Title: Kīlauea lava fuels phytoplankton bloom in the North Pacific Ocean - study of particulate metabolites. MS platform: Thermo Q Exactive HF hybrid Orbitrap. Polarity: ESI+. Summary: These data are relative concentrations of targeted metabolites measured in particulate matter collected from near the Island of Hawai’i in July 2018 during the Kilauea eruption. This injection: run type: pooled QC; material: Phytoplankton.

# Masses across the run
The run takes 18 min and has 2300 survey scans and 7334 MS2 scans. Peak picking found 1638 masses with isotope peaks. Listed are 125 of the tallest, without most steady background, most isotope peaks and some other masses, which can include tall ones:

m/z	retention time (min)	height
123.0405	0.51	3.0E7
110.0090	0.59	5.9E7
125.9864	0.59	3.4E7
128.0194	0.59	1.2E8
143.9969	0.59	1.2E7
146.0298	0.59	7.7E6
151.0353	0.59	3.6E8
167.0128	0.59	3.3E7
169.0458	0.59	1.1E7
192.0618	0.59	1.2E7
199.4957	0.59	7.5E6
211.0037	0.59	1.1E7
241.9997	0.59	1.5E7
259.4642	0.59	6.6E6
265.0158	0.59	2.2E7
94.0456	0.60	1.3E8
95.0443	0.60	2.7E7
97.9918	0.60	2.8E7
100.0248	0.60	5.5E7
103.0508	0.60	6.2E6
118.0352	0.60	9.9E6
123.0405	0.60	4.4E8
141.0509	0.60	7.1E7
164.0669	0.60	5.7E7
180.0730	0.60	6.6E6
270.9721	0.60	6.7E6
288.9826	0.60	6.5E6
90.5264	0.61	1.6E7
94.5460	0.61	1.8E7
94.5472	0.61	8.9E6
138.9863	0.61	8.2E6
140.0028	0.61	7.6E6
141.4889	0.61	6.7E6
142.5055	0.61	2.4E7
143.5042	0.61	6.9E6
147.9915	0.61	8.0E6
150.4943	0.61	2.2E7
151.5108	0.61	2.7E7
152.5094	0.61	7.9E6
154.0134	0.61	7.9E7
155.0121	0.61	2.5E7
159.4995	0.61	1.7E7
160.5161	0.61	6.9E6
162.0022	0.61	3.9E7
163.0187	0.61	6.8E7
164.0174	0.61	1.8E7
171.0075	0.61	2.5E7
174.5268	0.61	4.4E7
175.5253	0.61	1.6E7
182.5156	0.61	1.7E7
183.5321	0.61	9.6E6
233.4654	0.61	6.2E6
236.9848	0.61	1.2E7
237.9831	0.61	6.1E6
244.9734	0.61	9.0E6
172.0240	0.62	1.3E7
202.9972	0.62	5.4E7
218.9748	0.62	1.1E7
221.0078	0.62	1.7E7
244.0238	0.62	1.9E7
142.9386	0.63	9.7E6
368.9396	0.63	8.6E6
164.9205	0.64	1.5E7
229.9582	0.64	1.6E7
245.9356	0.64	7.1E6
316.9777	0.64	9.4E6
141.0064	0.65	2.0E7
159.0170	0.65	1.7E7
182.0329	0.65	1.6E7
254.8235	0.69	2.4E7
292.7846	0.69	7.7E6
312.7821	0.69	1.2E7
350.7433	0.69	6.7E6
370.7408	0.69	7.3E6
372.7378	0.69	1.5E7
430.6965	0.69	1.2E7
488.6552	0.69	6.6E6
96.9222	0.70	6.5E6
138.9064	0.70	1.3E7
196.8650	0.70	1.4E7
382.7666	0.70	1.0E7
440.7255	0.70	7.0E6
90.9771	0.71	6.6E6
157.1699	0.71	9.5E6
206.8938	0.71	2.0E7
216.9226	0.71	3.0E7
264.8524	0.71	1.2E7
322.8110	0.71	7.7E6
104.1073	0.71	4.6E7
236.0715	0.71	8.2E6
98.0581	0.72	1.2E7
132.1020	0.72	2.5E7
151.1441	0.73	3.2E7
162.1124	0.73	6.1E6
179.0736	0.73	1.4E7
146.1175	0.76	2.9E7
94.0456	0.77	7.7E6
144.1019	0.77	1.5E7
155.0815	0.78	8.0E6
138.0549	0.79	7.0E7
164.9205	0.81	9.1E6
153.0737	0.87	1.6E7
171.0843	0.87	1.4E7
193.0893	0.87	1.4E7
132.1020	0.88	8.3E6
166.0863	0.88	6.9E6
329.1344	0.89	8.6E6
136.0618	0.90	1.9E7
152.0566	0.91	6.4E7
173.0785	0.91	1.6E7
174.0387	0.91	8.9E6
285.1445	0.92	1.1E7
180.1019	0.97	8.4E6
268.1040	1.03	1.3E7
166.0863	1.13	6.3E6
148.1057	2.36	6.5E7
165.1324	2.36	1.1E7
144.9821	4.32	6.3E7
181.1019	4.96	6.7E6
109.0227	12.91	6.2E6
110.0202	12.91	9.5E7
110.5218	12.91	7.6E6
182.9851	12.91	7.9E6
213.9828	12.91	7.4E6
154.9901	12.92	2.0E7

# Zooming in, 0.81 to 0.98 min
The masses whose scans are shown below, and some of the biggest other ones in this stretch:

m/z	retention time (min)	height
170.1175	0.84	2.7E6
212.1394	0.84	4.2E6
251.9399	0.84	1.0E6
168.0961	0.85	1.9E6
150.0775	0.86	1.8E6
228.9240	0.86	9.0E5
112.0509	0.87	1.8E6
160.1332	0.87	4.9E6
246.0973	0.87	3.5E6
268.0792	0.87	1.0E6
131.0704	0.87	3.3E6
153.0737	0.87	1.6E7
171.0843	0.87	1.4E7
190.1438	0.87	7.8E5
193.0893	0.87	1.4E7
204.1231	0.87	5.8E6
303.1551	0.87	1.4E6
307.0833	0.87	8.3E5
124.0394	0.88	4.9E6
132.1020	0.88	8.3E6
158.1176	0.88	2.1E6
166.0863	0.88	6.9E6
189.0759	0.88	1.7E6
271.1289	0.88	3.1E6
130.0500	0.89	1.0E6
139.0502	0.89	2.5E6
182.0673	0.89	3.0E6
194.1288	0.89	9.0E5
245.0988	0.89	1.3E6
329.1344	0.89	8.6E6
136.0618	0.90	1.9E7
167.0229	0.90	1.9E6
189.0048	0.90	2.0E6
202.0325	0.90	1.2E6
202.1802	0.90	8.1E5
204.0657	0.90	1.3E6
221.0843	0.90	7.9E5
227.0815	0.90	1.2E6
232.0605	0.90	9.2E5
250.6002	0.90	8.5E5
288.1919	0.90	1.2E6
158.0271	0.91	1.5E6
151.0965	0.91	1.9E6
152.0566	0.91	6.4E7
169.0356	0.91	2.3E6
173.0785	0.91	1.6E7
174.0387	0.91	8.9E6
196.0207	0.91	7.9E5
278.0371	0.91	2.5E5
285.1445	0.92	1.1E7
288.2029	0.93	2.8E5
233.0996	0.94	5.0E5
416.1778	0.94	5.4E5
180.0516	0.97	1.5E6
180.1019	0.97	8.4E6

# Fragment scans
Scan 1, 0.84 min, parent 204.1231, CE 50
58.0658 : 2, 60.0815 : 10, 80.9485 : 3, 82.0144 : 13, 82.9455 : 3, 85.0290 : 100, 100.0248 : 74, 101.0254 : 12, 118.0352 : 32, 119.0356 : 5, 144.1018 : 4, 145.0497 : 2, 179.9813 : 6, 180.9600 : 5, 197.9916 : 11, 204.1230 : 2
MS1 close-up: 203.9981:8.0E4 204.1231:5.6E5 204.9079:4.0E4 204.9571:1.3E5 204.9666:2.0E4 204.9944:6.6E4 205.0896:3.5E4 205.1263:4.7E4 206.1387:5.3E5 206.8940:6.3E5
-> The ion is C9H18NO4+.

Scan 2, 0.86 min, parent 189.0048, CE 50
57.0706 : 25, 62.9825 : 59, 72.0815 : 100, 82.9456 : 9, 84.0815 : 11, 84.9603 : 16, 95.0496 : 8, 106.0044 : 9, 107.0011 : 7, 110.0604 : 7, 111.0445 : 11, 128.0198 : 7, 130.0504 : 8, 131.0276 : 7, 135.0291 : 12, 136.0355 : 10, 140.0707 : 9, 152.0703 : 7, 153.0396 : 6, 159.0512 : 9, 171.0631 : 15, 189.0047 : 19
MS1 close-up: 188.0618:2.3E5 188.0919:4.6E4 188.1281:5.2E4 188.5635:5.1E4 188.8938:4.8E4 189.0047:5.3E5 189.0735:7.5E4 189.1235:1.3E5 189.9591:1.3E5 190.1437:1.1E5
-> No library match. Formula: undetermined.

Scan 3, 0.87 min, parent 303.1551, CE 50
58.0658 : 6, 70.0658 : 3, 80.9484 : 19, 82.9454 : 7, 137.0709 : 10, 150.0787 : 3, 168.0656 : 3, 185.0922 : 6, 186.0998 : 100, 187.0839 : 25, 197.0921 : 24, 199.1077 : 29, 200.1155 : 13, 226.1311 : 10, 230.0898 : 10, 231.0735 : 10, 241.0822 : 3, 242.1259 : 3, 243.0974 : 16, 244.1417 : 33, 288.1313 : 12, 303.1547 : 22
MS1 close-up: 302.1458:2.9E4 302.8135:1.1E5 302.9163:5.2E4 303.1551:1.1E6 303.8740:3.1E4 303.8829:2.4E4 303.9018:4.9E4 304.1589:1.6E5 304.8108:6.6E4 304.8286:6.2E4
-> Tentatively COC1=C(NCC(C)O)CC(O)(CO)CC1=NCC(=O)O or a related isomer (C13H22N2O6, [M+H]+). Confidence 0.52. Likely class: Carboxylic acids and derivatives.
Annotated peaks:
303.1547 C13H23N2O6+ precursor
243.0974 C10H15N2O5+
231.0735 C9H13NO6+•
199.1077 C9H15N2O3+
197.0921 C9H13N2O3+
185.0922 C8H13N2O3+
137.0709 C7H9N2O+
58.0658 C3H8N+

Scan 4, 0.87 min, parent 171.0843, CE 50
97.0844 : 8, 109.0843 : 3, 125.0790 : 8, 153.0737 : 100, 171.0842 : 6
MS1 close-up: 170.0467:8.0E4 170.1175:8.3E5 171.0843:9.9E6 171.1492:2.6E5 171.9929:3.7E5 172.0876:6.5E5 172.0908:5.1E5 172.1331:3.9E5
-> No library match. Tentative formulas, best first: C9H15OS+, score 0.39. Precursor loses H2O to 153.0737.

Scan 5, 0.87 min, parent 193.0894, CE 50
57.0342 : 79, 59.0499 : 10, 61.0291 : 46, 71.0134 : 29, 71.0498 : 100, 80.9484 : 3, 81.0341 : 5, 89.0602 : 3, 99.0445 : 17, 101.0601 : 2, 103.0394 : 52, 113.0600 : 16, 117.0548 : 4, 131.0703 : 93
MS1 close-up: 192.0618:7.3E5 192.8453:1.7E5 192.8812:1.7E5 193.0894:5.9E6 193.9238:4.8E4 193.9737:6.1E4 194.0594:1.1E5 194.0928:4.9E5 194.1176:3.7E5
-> Likely formula C8H17O3S ([M]+, ion C8H17O3S+). Confidence 0.85.
Annotated peaks:
131.0703 C6H11O3+
117.0548 C5H9O3+
113.0600 C6H9O2+
103.0394 C4H7O3+
99.0445 C5H7O2+
81.0341 C5H5O+
71.0498 C4H7O+
71.0134 C3H3O2+
61.0291 C2H5O2+
59.0499 C3H7O+
57.0342 C3H5O+
Candidates for C8H17O3S [M]+, with the chance of each:
COC(=O)CC(O)CC[S+](C)C (in silico) (0.19)
not listed (0.81)

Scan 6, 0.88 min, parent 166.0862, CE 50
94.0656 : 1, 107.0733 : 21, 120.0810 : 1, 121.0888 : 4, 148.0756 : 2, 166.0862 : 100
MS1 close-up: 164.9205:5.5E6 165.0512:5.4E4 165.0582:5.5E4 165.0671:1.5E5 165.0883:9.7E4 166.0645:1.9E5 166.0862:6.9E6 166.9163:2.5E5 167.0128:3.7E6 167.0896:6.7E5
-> Likely formula C9H11NO2 ([M+H]+, ion C9H12NO2+). Confidence 0.82.
Annotated peaks:
166.0862 C9H12NO2+ precursor
148.0756 C9H10NO+
121.0888 C8H11N+•
120.0810 C8H10N+
107.0733 C7H9N+•

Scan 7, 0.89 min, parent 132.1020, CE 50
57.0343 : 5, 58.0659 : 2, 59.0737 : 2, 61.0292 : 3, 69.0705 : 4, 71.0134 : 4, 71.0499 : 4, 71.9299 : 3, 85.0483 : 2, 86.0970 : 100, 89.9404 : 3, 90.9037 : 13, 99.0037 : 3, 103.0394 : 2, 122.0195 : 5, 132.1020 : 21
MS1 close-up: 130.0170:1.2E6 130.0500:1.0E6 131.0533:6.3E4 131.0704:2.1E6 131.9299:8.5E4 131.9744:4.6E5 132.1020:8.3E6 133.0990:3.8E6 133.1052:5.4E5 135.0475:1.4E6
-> Likely formula C6H13NO2 ([M+H]+, ion C6H14NO2+). Confidence 0.95. Likely class: Carboxylic acids and derivatives.
Annotated peaks:
132.1020 C6H14NO2+ precursor
86.0970 C5H12N+
69.0705 C5H9+
57.0343 C3H5O+
Candidates for C6H13NO2 [M+H]+, with the chance of each:
Leucine, CC(C)CC(N)C(=O)O (0.29)
Isoleucine, CCC(C)C(N)C(=O)O (0.13)
Norleucine, CCCCC(N)C(=O)O (0.03)
not listed (0.55)

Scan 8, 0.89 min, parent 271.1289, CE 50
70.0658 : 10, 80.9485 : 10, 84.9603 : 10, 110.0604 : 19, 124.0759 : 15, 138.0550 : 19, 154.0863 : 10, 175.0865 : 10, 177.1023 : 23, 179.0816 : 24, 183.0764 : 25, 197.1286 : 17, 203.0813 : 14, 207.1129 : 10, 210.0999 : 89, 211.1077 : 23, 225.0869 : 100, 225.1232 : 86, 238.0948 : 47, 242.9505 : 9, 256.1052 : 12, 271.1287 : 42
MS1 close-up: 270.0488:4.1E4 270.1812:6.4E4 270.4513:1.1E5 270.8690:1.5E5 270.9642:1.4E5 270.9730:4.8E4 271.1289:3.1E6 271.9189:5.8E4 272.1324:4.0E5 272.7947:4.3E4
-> Likely formula C12H18N2O5 ([M+H]+, ion C12H19N2O5+). Confidence 0.96.
Annotated peaks:
271.1287 C12H19N2O5+ precursor
238.0948 C11H14N2O4+•
225.1232 C11H17N2O3+
225.0869 C10H13N2O4+
211.1077 C10H15N2O3+
210.0999 C10H14N2O3+•
207.1129 C11H15N2O2+
203.0813 C11H11N2O2+
197.1286 C10H17N2O2+
183.0764 C8H11N2O3+
179.0816 C9H11N2O2+
177.1023 C10H13N2O+
175.0865 C10H11N2O+
154.0863 C8H12NO2+
138.0550 C7H8NO2+
124.0759 C7H10NO+
110.0604 C6H8NO+
70.0658 C4H8N+

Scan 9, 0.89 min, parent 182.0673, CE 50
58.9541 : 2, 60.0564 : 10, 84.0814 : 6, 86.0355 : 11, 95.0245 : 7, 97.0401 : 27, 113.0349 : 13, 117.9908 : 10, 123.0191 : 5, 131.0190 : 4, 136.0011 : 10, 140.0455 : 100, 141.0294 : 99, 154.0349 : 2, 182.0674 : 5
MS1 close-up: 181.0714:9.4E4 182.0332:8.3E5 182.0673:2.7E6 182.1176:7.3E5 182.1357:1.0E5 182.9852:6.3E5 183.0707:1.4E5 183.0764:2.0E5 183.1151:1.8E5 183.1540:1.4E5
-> Likely formula C6H7N5O2 ([M+H]+, ion C6H8N5O2+). Confidence 0.94.
Annotated peaks:
182.0674 C6H8N5O2+ precursor
140.0455 C5H6N3O2+
136.0011 C4N4O2+•
123.0191 C5H3N2O2+
113.0349 C4H5N2O2+
97.0401 C4H5N2O+
95.0245 C4H3N2O+
Candidates for C6H7N5O2 [M+H]+, with the chance of each:
NC1=NC(=O)C2NC=NC2C(=O)N1 (0.12)
4-hydroxy-2-imino-1,4a,8,8a-tetrahydropteridin-7-one, NC1=NC2NC(=O)C=NC2C(=O)N1 (0.11)
NC(N)=NC(=O)c1c[nH]c(=O)cn1 (in silico) (0.06)
2-amino-4a,5,7,8-tetrahydropteridine-4,6-dione, NC1=NC(=O)C2NC(=O)CNC2=N1 (0.05)
not listed (0.66)

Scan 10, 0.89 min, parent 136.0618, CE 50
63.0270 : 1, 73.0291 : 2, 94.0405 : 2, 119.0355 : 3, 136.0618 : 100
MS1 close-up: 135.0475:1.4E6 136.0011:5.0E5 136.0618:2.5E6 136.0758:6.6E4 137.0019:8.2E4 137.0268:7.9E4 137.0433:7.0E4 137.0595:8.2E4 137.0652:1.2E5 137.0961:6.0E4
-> The ion is C5H6N5+. Confidence 1.00. Likely class: Imidazopyrimidines.
Annotated peaks:
136.0618 C5H6N5+ precursor
119.0355 C5H3N4+
94.0405 C4H4N3+

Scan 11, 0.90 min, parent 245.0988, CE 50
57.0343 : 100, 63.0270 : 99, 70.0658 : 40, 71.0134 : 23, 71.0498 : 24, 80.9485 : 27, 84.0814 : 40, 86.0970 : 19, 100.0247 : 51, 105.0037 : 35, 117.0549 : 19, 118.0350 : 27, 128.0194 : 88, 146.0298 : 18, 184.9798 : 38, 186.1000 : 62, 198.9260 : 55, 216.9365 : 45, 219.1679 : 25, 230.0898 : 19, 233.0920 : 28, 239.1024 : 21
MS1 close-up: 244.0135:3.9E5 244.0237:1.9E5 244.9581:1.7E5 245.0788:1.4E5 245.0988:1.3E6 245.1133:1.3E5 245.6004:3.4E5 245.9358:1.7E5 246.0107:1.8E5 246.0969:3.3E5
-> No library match. Formula: undetermined.

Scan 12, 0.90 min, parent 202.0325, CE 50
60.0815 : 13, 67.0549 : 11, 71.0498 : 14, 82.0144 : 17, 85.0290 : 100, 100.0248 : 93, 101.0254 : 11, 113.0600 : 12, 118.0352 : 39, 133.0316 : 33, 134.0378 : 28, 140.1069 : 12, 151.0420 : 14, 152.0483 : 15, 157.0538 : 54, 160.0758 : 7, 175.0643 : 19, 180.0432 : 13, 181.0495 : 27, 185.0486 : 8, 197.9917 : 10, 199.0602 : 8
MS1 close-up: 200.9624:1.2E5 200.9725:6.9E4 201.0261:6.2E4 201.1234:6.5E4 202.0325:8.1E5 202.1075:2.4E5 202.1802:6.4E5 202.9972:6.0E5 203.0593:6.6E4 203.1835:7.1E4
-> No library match. Formula: undetermined. The spectrum may be mixed.

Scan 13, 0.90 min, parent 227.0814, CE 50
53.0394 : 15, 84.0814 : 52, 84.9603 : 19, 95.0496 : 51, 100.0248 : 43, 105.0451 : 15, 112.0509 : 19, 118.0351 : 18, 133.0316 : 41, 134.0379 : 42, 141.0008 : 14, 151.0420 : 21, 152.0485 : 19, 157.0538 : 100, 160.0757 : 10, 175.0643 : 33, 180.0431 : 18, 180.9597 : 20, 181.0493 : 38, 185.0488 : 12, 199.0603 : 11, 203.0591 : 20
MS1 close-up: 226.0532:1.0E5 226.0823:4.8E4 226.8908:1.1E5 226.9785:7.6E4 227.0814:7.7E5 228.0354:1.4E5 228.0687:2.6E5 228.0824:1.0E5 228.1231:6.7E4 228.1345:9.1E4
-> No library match. Formula: undetermined.

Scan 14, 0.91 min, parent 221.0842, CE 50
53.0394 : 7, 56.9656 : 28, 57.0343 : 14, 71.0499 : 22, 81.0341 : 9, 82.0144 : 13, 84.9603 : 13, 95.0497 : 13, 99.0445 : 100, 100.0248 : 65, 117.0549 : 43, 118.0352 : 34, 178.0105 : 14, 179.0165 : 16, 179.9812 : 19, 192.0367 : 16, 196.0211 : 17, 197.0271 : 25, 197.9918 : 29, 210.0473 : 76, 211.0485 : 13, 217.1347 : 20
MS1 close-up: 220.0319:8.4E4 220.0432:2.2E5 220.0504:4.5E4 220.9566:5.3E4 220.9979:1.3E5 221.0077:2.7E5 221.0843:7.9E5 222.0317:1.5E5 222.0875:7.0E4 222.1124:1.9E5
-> Tentative composition C9H17O4S+. The call may need more than this one scan. Much of the strong signal is not assigned to this ion.

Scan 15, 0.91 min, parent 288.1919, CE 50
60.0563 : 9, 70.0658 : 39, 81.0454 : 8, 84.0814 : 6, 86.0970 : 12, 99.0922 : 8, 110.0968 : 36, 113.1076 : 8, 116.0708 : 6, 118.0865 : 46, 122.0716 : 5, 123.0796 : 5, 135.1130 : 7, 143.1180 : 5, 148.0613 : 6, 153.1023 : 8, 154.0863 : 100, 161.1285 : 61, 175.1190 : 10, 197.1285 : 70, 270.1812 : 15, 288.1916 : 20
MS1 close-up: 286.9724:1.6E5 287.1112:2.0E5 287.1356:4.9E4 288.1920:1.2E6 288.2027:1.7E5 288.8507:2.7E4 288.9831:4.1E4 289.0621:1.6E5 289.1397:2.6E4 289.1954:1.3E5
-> The ion is C13H26N3O4+. Confidence 0.95.
Annotated peaks:
288.1916 C13H26N3O4+ precursor
270.1812 C13H24N3O3+
197.1285 C10H17N2O2+
161.1285 C7H17N2O2+
154.0863 C8H12NO2+
153.1023 C8H13N2O+
148.0613 C5H10NO4+
143.1180 C7H15N2O+
135.1130 C5H15N2O2+
122.0716 C6H8N3+
118.0865 C5H12NO2+
116.0708 C5H10NO2+
113.1076 C6H13N2+
110.0968 C7H12N+
99.0922 C5H11N2+
86.0970 C5H12N+
84.0814 C5H10N+
81.0454 C4H5N2+
70.0658 C4H8N+

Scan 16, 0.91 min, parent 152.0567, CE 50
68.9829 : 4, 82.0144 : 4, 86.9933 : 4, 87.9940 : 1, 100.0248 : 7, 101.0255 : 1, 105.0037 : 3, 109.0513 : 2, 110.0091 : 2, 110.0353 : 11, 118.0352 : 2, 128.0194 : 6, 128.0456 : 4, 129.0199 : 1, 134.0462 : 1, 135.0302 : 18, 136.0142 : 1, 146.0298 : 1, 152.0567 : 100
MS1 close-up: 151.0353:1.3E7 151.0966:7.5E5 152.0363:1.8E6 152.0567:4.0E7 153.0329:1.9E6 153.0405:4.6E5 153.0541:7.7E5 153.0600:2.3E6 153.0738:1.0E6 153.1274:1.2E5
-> The ion is C5H6N5O+. Confidence 1.00.
Annotated peaks:
152.0567 C5H6N5O+ precursor
135.0302 C5H3N4O+
134.0462 C5H4N5+
110.0353 C4H4N3O+
109.0513 C4H5N4+

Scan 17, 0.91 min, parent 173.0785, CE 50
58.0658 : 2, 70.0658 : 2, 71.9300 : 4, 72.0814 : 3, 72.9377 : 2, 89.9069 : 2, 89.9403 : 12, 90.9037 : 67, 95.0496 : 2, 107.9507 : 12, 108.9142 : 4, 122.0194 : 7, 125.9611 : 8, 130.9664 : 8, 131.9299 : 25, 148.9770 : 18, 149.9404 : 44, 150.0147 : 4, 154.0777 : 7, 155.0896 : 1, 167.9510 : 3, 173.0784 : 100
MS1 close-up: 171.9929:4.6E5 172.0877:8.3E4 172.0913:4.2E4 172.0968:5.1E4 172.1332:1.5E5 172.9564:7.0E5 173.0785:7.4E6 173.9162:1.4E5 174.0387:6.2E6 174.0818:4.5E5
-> Likely inorganic or metal-containing ion. Confidence 0.80.

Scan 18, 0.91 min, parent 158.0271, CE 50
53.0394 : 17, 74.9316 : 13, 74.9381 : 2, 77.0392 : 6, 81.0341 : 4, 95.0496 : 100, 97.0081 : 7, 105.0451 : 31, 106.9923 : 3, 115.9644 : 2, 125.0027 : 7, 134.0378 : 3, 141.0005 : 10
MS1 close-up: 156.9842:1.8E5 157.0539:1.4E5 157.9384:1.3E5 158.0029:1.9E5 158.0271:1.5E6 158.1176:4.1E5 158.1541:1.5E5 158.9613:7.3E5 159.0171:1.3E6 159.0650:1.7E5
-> C6H7NO2S, seen as [M+H]+. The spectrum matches Benzenesulfonamide, N=S(=O)(O)c1ccccc1 (MSI level 2). Stereochemistry is not determined.
Annotated peaks:
141.0005 C6H5O2S+
95.0496 C6H7O+
81.0341 C5H5O+
77.0392 C6H5+ phenyl
53.0394 C4H5+

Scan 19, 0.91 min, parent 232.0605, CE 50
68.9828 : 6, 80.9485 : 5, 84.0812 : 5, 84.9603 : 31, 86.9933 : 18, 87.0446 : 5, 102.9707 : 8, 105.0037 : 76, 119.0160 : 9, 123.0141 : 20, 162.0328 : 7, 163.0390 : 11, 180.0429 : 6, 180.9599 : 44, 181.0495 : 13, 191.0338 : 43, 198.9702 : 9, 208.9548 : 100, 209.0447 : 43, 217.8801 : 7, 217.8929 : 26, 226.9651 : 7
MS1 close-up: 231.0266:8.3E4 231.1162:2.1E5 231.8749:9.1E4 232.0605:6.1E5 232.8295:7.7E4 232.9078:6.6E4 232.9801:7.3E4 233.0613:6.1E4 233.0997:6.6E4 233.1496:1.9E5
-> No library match. Formula: undetermined.

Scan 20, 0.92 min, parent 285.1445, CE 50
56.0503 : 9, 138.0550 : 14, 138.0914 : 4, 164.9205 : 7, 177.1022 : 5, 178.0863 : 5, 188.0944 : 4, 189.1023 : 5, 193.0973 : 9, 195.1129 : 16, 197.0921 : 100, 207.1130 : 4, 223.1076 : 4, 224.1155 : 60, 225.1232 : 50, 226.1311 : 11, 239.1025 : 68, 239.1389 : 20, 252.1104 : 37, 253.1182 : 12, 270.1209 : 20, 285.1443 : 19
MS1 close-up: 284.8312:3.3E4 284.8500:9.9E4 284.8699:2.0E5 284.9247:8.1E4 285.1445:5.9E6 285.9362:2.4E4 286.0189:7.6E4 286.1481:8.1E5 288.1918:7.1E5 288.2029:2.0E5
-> [M+H]+ of C13H20N2O5, probably Palythene, CC=CNC1=C(OC)C(=NCC(=O)O)CC(O)(CO)C1. Confidence 0.74. Likely class: Carboxylic acids and derivatives.
Annotated peaks:
285.1443 C13H21N2O5+ precursor
270.1209 C12H18N2O5+•
253.1182 C12H17N2O4+
252.1104 C12H16N2O4+•
239.1389 C12H19N2O3+
239.1025 C11H15N2O4+
226.1311 C11H18N2O3+•
225.1232 C11H17N2O3+
224.1155 C11H16N2O3+•
223.1076 C11H15N2O3+
207.1130 C11H15N2O2+
197.0921 C9H13N2O3+
195.1129 C10H15N2O2+
193.0973 C10H13N2O2+
189.1023 C11H13N2O+
178.0863 C10H12NO2+
177.1022 C10H13N2O+
138.0550 C7H8NO2+
56.0503 C3H6N+
Candidates for C13H20N2O5 [M+H]+, with the chance of each:
Palythene, CC=CNC1=C(OC)C(=NCC(=O)O)CC(O)(CO)C1 (0.74)
not listed (0.26)

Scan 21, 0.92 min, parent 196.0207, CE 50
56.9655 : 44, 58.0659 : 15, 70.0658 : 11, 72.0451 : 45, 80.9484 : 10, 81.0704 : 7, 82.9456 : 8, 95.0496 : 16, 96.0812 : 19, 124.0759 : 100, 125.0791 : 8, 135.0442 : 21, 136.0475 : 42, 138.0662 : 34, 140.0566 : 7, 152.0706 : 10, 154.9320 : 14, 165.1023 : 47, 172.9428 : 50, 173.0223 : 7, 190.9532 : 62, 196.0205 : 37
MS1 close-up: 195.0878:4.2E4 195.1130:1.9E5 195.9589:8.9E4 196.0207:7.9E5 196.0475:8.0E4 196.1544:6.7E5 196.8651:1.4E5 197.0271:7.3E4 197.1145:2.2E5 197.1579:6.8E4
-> Elutes with scan 16, and the two masses fit one molecule, C5H5N5O, as [M+H]+ there and [M+2Na-H]+ here. Going by this scan only: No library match. Formula: undetermined. The spectrum may be mixed.

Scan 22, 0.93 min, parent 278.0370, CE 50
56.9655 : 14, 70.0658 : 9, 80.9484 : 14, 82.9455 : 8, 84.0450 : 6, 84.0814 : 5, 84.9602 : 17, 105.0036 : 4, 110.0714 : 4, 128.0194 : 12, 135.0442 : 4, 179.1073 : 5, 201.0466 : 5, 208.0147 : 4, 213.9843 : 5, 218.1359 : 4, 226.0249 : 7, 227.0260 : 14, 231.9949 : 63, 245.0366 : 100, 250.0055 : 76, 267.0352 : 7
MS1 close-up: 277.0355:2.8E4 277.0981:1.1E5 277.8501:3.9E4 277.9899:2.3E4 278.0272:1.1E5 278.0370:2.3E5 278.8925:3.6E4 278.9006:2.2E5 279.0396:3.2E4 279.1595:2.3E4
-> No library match. Formula: undetermined. Precursor loses C2H4 to 250.0055, C2H6O to 231.9949.

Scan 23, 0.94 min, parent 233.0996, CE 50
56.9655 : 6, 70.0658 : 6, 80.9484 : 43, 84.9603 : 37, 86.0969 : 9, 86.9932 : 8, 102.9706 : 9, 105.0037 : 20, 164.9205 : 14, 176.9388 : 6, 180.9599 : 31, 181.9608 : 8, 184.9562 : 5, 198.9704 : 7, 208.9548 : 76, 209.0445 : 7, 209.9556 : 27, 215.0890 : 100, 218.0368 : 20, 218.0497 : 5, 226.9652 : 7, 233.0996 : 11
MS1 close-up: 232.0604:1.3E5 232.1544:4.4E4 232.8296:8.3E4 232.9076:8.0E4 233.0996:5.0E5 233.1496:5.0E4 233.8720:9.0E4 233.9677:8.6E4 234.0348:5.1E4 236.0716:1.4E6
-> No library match. Formula: undetermined. Precursor loses H2O to 215.0890.

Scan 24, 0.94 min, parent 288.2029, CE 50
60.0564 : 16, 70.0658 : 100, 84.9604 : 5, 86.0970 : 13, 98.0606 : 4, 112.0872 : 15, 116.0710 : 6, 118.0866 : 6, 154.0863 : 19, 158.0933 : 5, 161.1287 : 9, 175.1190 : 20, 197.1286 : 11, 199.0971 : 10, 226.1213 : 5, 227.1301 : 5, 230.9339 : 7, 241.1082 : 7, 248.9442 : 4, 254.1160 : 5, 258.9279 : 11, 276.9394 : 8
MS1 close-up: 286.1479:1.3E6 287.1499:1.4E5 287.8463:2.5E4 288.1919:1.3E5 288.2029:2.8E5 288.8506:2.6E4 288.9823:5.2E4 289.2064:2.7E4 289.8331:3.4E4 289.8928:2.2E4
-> Likely formula C12H25N5O3 ([M+H]+, ion C12H26N5O3+). Confidence 0.79. Likely class: Carboxylic acids and derivatives.
Annotated peaks:
197.1286 C10H17N2O2+
175.1190 C6H15N4O2+
161.1287 C7H17N2O2+
158.0933 C6H12N3O2+
154.0863 C8H12NO2+
118.0866 C5H12NO2+
116.0710 C5H10NO2+
112.0872 C5H10N3+
86.0970 C5H12N+
70.0658 C4H8N+

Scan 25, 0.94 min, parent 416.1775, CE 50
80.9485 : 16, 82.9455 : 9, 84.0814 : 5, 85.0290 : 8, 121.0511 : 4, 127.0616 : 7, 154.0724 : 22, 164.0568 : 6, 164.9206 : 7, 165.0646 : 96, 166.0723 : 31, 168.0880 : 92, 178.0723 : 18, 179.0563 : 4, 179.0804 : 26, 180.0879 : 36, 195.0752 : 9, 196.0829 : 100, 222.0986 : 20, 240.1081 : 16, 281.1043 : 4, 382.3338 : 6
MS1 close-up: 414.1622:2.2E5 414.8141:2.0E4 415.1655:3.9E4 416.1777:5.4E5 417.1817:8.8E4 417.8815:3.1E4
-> Likely formula C16H25N5O8 ([M+H]+, ion C16H26N5O8+). Confidence 0.90. Likely class: Pteridines and derivatives.
Annotated peaks:
240.1081 C8H18NO7+
127.0616 C4H7N4O+
85.0290 C4H5O2+
84.0814 C5H10N+

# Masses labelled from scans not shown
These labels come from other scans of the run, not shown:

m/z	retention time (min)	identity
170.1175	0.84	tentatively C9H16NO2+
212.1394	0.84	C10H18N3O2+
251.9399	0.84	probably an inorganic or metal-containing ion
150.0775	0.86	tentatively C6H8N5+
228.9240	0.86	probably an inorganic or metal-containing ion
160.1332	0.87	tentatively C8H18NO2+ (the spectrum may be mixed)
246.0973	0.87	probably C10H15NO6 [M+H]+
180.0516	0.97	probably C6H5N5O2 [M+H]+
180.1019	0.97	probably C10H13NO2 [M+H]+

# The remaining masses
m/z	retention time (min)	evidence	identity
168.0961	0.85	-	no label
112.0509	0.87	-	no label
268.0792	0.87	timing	probably [M+Na]+ of the molecule that gives 246.0973 (C10H15NO6)
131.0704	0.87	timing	probably an in-source fragment of the molecule that gives 193.0893 (C8H17O3S)
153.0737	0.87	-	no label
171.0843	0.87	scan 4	no label
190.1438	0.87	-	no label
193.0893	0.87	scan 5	probably C8H17O3S [M]+
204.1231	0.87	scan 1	probably C9H18NO4+
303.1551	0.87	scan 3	tentatively COC1=C(NCC(C)O)CC(O)(CO)CC1=NCC(=O)O or an isomer, C13H22N2O6 [M+H]+
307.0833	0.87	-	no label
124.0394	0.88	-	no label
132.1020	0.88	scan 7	probably C6H13NO2 [M+H]+
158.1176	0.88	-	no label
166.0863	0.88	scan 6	probably C9H11NO2 [M+H]+
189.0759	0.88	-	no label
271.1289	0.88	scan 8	probably C12H18N2O5 [M+H]+
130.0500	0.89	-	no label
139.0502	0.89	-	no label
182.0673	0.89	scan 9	probably C6H7N5O2 [M+H]+
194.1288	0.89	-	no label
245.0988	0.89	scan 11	no label
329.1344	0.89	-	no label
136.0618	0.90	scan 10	C5H6N5+
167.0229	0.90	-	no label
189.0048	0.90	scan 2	no label
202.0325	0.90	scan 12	no label
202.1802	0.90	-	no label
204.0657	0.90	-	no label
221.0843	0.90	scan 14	tentatively C9H17O4S+ (the spectrum may be mixed)
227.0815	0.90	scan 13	no label
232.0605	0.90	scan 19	no label
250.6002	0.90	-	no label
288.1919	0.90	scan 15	C13H26N3O4+
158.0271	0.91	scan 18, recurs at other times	putatively Benzenesulfonamide, C6H7NO2S [M+H]+ (perhaps background, or a peak's tail)
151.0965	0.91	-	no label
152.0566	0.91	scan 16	C5H6N5O+, which with 174.0387 and 196.0207 fits [M+H]+ of C5H5N5O
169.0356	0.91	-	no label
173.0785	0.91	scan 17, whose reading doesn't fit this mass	no label
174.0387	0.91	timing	probably [M+Na]+ of the molecule that gives 152.0566 (C5H5N5O)
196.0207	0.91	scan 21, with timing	probably [M+2Na-H]+ of the molecule that gives 152.0566 (C5H5N5O)
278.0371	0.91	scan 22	no label
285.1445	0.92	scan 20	likely Palythene, C13H20N2O5 [M+H]+
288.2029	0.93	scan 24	probably C12H25N5O3 [M+H]+
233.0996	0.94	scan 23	no label
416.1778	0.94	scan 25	probably C16H25N5O8 [M+H]+

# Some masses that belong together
- At 0.87 min, 2 masses probably come from one molecule, C10H15NO6: 246.0973 [M+H]+ and 268.0792 [M+Na]+.
- At 0.87 min, 2 masses probably come from one molecule, C8H17O3S: 193.0893 [M]+ and 131.0704 fragment.
- At 0.91 min, 3 masses probably come from one molecule, C5H5N5O: 152.0566 [M+H]+, 174.0387 [M+Na]+ and 196.0207 [M+2Na-H]+.